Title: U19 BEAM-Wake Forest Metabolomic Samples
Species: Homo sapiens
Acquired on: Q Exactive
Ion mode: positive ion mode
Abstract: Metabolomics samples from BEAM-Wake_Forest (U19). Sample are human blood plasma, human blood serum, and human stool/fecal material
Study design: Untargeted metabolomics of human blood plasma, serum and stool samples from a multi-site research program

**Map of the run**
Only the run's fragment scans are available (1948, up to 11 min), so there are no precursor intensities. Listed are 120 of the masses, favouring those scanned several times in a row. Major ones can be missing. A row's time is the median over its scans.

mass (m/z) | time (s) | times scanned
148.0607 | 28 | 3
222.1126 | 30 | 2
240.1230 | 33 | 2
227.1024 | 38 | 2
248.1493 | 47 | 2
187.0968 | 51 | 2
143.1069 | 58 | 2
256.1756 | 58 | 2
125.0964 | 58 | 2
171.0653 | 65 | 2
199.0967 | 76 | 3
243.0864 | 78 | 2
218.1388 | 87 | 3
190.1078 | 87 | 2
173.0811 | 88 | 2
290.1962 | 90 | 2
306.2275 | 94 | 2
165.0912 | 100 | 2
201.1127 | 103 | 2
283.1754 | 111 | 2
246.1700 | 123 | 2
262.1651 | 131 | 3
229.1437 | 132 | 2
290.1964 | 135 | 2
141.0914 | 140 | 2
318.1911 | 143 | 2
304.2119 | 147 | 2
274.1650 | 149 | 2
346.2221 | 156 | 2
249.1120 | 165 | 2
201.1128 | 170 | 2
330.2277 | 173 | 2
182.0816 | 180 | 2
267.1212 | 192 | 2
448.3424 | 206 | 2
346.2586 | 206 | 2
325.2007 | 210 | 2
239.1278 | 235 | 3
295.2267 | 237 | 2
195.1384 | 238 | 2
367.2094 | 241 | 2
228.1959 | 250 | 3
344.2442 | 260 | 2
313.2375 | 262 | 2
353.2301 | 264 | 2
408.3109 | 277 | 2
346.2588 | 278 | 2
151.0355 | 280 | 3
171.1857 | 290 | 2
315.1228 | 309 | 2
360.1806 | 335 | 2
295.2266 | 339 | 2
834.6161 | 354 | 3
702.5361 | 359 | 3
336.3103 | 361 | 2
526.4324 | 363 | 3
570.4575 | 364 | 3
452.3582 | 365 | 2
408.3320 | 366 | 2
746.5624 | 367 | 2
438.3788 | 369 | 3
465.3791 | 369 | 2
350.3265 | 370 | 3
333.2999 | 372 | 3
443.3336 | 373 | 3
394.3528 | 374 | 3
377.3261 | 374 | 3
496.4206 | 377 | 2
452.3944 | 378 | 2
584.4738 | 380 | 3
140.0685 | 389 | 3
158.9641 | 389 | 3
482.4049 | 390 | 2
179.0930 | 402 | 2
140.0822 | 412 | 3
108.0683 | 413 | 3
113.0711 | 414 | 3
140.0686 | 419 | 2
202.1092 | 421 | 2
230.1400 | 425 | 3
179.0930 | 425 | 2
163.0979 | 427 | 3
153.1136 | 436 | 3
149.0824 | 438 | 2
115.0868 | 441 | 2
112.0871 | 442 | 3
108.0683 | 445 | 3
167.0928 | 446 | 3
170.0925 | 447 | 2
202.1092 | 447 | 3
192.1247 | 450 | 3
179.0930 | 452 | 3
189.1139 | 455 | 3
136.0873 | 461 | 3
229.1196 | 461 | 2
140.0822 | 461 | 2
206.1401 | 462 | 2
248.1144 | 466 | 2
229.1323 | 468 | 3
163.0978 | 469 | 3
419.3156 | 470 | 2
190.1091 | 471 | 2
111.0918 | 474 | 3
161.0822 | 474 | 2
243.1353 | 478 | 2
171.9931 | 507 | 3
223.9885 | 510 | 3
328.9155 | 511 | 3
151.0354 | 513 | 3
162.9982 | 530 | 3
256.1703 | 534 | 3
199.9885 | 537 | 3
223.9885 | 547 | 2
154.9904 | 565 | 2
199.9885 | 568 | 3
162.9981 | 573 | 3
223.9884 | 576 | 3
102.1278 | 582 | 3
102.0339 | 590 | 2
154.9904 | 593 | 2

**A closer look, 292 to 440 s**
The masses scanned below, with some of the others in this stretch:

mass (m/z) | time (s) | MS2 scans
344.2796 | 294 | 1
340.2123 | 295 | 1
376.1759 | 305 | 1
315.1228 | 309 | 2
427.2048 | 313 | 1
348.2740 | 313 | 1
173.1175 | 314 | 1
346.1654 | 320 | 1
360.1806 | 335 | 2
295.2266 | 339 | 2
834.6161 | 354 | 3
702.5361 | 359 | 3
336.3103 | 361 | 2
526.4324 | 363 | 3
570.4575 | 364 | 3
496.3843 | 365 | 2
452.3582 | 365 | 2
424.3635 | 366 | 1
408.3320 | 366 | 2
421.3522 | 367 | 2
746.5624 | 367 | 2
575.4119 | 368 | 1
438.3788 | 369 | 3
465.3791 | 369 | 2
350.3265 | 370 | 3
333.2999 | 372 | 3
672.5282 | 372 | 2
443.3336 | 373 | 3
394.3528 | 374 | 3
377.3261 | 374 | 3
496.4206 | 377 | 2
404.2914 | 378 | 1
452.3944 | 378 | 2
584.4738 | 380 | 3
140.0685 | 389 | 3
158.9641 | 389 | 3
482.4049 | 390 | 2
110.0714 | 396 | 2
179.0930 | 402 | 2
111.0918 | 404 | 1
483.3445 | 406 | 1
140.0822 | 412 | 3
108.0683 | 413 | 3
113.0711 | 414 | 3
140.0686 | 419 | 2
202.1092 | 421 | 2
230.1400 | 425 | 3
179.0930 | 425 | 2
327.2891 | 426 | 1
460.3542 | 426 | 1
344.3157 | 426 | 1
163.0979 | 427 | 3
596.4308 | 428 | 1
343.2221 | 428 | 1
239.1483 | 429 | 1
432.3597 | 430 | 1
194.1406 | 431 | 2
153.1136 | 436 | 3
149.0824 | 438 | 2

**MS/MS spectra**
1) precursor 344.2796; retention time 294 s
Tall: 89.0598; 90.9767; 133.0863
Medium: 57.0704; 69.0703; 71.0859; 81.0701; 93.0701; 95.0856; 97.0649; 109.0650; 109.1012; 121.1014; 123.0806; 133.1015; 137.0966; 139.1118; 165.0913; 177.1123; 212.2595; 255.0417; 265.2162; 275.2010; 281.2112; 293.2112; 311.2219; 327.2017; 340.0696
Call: Assigned ions: 95.0856 C7H11+, 93.0701 C7H9+, 81.0701 C6H9+, 69.0703 C5H9+. Ion C19H38NO4+, likely [M+NH4]+ of C19H34O4; structure open. Confidence 0.92.
Candidates for C19H34O4 [M+NH4]+, with the chance of each:
0.22 Avocadyne Acetate, C#CCCCCCCCCCCCC(O)CC(O)COC(C)=O
0.06 4-hydroxy-5-methoxy-5-methyl-3-tridecylideneoxolan-2-one, CCCCCCCCCCCCC=C1C(=O)OC(C)(OC)C1O
0.04 CCCCC(C)CC1(CC)C=C(CC)C(CC(=O)OCC)OO1
0.04 1,2-dihydroxyheptadec-16-yn-4-yl acetate, C#CCCCCCCCCCCCC(CC(O)CO)OC(C)=O
0.64 something else

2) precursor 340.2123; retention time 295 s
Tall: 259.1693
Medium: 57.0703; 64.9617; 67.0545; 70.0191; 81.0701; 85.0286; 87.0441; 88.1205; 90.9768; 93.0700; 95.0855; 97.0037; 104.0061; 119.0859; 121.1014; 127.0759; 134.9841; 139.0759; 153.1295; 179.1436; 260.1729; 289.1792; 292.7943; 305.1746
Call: Peaks explained: 259.1693 C17H23O2+, 85.0286 C4H5O2+, 81.0701 C6H9+. Best ion formula, uncertain: C18H30NO5+. Confidence 0.61.

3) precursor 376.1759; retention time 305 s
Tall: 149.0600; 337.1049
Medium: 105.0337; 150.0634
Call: Assigned ions: 149.0600 C9H9O2+, 105.0337 C7H5O+. [M+NH4]+ of C20H22O6: Triethylene glycol dibenzoate, O=C(OCCOCCOCCOC(=O)c1ccccc1)c1ccccc1. Confidence 0.90.
Candidates for C20H22O6 [M+NH4]+, with the chance of each:
0.90 Triethylene glycol dibenzoate, O=C(OCCOCCOCCOC(=O)c1ccccc1)c1ccccc1
0.10 something else

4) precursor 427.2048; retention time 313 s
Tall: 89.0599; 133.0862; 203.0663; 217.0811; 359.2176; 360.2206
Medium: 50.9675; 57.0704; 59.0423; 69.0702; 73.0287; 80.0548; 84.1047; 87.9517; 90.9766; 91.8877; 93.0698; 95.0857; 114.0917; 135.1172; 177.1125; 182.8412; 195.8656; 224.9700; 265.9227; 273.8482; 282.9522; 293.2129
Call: Small ions: 133.0862 C6H13O3+, 95.0857 C7H11+, 89.0599 C4H9O2+, 73.0287 C3H5O2+, 69.0702 C5H9+. Possible markers: 133.0862 (polyethylene glycol unit), 89.0599 (polyethylene glycol unit).

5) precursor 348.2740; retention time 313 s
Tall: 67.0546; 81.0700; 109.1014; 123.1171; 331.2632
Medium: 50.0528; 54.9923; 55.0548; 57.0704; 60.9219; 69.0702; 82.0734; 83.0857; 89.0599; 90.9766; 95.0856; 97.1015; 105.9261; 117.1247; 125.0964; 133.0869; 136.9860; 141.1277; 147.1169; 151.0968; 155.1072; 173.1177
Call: Fragment formulas: 123.1171 C9H15+, 109.1014 C8H13+, 81.0700 C6H9+, 67.0546 C5H7+. Ion C18H38NO5+, likely [M+NH4]+ of C18H34O5; structure open. Confidence 0.83.

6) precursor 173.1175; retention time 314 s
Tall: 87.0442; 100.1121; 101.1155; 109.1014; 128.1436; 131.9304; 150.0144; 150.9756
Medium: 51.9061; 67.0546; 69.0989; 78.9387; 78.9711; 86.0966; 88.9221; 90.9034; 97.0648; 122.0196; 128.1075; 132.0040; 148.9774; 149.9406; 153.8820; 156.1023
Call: Neutral losses: CH2O2 + H2O to 109.1014. Small ions: 109.1014 C8H13+, 100.1121 C6H14N+, 97.0648 C6H9O+, 87.0442 C4H7O2+, 67.0546 C5H7+.

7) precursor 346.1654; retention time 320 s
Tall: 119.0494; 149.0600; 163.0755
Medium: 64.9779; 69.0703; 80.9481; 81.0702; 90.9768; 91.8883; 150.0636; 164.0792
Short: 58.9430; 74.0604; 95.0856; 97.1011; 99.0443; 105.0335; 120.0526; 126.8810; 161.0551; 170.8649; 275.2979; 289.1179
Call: Assigned ions: 163.0755 C10H11O2+, 149.0600 C9H9O2+, 119.0494 C8H7O+, 69.0703 C5H9+. Ion C19H24NO5+, likely [M+NH4]+ of C19H20O5; structure open. Confidence 0.95. Class: Benzene and substituted derivatives.
Candidates for C19H20O5 [M+NH4]+, with the chance of each:
0.39 2-(2-benzoyloxyethoxy)ethyl 4-methylbenzoate, Cc1ccc(C(=O)OCCOCCOC(=O)c2ccccc2)cc1
0.04 Cc1cccc(C(=O)OCCOCCOC(=O)c2ccccc2)c1 (in silico)
0.57 something else

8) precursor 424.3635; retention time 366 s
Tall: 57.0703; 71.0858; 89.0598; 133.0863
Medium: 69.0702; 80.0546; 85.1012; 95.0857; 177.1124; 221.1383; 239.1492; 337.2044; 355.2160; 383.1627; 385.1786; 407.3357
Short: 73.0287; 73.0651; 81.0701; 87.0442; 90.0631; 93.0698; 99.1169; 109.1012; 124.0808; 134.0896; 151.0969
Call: Assigned ions: 85.1012 C6H13+, 71.0858 C5H11+, 57.0703 C4H9+. [M+NH4]+ of C22H46O6; a weak lead is Laureth-5, CCCCCCCCCCCCOCCOCCOCCOCCOCCO or something close to it. Confidence 0.67. Class: Organooxygen compounds.

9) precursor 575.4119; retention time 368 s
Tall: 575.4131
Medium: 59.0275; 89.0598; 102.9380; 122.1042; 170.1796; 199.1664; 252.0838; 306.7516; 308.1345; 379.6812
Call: Best ion formula, uncertain: C29H60NaO9+. Another ion of the same compound would help confirm this.

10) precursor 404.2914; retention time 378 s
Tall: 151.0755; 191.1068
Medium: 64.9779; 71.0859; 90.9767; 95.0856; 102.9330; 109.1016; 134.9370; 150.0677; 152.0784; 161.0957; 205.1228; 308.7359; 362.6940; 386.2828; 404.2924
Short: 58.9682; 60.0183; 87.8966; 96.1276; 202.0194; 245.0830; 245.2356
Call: Small ions: 109.1016 C8H13+, 95.0856 C7H11+, 71.0859 C5H11+. Ranked ion formulas (unconfirmed): C23H38N3O3+ 0.48; C21H43NO4P+ 0.11.

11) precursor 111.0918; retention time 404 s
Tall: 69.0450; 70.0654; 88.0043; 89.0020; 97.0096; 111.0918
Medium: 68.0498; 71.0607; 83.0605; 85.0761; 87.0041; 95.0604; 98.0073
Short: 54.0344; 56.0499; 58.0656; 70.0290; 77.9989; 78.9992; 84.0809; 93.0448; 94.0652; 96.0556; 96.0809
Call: Neutral losses: C2H4 to 83.0605, C3H6 to 69.0450. The ion is C6H11N2+. A better scan would help confirm this.

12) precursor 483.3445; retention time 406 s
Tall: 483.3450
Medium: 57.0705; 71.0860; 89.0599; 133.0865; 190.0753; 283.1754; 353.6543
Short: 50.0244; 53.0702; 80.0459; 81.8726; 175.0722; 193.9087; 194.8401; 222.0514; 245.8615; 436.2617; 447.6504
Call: Ion C29H48NaO4+, likely [M+Na]+ of C29H48O4; structure open. Another ion of the same compound would help confirm this. Confidence 0.81.

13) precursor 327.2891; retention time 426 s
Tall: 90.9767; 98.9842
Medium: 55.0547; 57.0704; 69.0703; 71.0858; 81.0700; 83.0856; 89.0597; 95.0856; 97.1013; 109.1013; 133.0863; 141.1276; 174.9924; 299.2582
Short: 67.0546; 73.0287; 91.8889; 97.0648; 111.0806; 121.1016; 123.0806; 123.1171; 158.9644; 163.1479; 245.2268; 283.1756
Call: The ion is C20H39O3+. A better scan would help confirm this. Much of the strong signal is not assigned to this ion.

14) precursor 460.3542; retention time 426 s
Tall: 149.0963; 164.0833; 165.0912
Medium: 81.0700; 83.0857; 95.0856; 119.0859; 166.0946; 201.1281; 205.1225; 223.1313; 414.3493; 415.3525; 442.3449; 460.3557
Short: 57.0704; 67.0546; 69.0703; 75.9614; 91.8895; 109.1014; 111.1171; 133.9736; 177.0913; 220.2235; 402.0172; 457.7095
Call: Neutral losses: H2O to 442.3449, CH2O2 to 414.3493. Ranked ion formulas (unconfirmed): C27H46N3O3+ 0.72; C25H51NO4P+ 0.27. The first would be C27H45N3O3 as [M+H]+. If C27H46N3O3+: fragment formulas: 414.3493 C26H44N3O+, 205.1225 C13H17O2+, 165.0912 C10H13O2+, 149.0963 C10H13O+.

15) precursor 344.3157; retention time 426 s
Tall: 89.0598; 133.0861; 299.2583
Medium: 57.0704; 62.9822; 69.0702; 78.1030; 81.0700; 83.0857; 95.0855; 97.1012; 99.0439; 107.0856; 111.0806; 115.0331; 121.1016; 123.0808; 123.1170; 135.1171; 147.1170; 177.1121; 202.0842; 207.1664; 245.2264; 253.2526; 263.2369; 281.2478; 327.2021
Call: Neutral losses: C2H7N to 299.2583, C3H9NO2 to 253.2526. Assigned product ions: 299.2583 C18H35O3+, 83.0857 C6H11+, 69.0702 C5H9+, 57.0704 C4H9+. Ion C20H42NO3+, likely [M+NH4]+ of C20H38O3; structure open. Confidence 0.82.

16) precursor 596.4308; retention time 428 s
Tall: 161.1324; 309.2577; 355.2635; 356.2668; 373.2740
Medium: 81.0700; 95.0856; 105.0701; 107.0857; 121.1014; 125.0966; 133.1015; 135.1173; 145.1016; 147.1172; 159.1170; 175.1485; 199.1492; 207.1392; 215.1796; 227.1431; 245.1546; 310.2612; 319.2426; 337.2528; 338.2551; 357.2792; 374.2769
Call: Fragments: 355.2635 C24H35O2+, 309.2577 C23H33+, 161.1324 C12H17+. Ion C37H58NO5+, likely [M+NH4]+ of C37H54O5; structure open. Confidence 0.82.
Candidates for C37H54O5 [M+NH4]+, with the chance of each:
0.18 CC(C)Cc1ccc(C(C)C(=O)OC2CCC3(C)C(CCC4C3CC(=O)C3(C)C(C(C)CCC(=O)O)CCC43)C2)cc1 (in silico)
0.82 something else

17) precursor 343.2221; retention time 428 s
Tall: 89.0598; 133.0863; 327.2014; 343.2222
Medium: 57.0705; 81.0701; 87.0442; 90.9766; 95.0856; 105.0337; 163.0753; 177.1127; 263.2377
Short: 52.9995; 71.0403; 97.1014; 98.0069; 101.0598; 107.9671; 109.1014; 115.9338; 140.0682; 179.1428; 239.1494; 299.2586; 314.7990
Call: Small ions: 133.0863 C6H13O3+, 95.0856 C7H11+, 89.0598 C4H9O2+, 87.0442 C4H7O2+, 57.0705 C4H9+. Possible markers: 133.0863 (polyethylene glycol unit), 89.0598 (polyethylene glycol unit).

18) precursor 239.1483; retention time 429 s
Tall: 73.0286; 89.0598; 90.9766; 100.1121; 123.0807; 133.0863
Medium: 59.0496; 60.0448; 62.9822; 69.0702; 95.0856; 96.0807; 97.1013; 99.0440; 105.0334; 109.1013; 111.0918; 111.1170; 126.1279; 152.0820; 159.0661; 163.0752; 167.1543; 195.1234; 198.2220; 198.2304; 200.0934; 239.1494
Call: Assigned ions: 195.1234 C8H19O5+, 133.0863 C6H13O3+, 123.0807 C8H11O+, 89.0598 C4H9O2+, 73.0286 C3H5O2+, 69.0702 C5H9+. Likely pentaethylene glycol, OCCOCCOCCOCCOCCO (C10H22O6, [M+H]+). Confidence 0.82. Class: Organooxygen compounds.
Candidates for C10H22O6 [M+H]+, with the chance of each:
0.82 pentaethylene glycol, OCCOCCOCCOCCOCCO
0.18 something else

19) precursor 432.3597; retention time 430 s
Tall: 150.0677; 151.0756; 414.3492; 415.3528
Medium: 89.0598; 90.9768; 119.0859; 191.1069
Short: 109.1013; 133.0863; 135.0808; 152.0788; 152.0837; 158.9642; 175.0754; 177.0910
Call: Neutral losses: H2O to 414.3492. Small ions: 119.0859 C9H11+, 89.0598 C4H9O2+.

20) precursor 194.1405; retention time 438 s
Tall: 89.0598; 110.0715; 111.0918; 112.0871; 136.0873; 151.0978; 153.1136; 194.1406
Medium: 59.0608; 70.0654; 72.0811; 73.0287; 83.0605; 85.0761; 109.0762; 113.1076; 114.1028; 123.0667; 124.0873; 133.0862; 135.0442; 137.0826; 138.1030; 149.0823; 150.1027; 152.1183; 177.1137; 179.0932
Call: Neutral losses: NH3 to 177.1137, C2H7N to 149.0823. The ion is C9H16N5+. A better scan would help confirm this. Confidence 0.90.

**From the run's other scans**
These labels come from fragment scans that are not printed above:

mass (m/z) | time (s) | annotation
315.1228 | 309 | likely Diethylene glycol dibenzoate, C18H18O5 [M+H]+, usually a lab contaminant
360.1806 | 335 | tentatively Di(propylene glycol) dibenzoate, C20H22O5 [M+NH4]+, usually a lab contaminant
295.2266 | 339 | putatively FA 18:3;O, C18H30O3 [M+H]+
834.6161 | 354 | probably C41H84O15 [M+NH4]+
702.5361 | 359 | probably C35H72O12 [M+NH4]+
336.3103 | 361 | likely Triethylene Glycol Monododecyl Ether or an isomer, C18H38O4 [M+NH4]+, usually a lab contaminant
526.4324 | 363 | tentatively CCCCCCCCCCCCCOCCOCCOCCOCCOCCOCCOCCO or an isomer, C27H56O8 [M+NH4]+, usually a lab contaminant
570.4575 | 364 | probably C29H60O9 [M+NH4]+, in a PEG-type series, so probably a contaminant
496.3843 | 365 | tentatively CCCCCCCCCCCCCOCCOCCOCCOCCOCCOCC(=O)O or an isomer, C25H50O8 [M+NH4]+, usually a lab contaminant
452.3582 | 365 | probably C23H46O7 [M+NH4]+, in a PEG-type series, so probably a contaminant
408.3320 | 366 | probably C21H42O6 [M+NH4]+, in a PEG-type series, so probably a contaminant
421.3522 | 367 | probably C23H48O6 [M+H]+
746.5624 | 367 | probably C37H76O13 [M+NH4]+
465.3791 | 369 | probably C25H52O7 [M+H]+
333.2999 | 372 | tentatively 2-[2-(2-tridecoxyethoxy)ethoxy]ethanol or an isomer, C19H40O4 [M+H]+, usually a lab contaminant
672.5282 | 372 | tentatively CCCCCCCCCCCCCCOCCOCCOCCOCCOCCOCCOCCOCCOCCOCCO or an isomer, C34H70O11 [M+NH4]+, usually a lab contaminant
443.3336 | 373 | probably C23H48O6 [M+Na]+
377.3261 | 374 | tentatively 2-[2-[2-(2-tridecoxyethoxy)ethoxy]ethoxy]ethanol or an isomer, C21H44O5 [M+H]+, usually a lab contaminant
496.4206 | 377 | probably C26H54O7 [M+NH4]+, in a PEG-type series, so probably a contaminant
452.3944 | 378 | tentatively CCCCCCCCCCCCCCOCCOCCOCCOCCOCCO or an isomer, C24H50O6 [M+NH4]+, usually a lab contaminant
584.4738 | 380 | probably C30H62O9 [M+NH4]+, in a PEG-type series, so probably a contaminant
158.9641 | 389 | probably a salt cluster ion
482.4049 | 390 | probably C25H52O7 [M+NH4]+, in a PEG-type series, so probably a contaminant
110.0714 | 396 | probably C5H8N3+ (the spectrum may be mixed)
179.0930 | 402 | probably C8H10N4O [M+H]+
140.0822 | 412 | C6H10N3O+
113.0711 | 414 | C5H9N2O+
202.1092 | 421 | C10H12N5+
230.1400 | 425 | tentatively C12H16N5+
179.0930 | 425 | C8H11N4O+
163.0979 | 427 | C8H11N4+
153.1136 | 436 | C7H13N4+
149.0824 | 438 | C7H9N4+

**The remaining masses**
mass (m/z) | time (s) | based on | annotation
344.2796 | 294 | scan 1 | probably C19H34O4 [M+NH4]+
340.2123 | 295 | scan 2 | tentatively C18H30NO5+
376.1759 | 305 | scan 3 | Triethylene glycol dibenzoate, C20H22O6 [M+NH4]+, usually a lab contaminant
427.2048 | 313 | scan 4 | unknown
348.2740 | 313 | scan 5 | probably C18H34O5 [M+NH4]+
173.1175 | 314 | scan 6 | unknown
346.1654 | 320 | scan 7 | probably C19H20O5 [M+NH4]+
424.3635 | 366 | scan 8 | tentatively Laureth-5 or an isomer, C22H46O6 [M+NH4]+, usually a lab contaminant
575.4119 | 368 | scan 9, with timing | probably [M+Na]+ of the molecule that gives 570.4575 (C29H60O9), in a PEG-type series, so probably a contaminant
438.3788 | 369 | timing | probably [M+NH4]+ of the molecule that gives 421.3522 (C23H48O6)
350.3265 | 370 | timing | probably [M+NH4]+ of the molecule that gives 333.2999 (tentatively 2-[2-(2-tridecoxyethoxy)ethoxy]ethanol or an isomer), usually a lab contaminant
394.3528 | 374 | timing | probably [M+NH4]+ of the molecule that gives 377.3261 (C21H44O5), usually a lab contaminant
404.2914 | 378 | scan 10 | unknown
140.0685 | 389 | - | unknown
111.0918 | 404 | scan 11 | probably C6H11N2+
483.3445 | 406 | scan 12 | probably C29H48O4 [M+Na]+
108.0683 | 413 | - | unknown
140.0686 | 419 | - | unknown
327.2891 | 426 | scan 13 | probably C20H39O3+ (the spectrum may be mixed)
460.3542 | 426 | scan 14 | unknown
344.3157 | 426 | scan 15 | probably C20H38O3 [M+NH4]+
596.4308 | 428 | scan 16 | probably C37H54O5 [M+NH4]+
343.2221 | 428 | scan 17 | unknown
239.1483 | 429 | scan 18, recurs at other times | likely pentaethylene glycol, C10H22O6 [M+H]+, usually a lab contaminant (perhaps background, or a peak's tail)
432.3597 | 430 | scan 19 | unknown
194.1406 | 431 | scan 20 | probably C9H16N5+

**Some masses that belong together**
- At 364 s, 2 masses probably come from one molecule, C29H60O9, in a PEG-type series, so probably a contaminant: 570.4575 [M+NH4]+ and 575.4119 [M+Na]+.
- At 367 s, 2 masses probably come from one molecule, C23H48O6: 421.3522 [M+H]+ and 438.3788 [M+NH4]+.
- At 372 s, 2 masses probably come from one molecule, tentatively 2-[2-(2-tridecoxyethoxy)ethoxy]ethanol or an isomer (C19H40O4), usually a lab contaminant: 333.2999 [M+H]+ and 350.3265 [M+NH4]+.
- At 374 s, 2 masses probably come from one molecule, tentatively 2-[2-[2-(2-tridecoxyethoxy)ethoxy]ethoxy]ethanol or an isomer (C21H44O5), usually a lab contaminant: 377.3261 [M+H]+ and 394.3528 [M+NH4]+.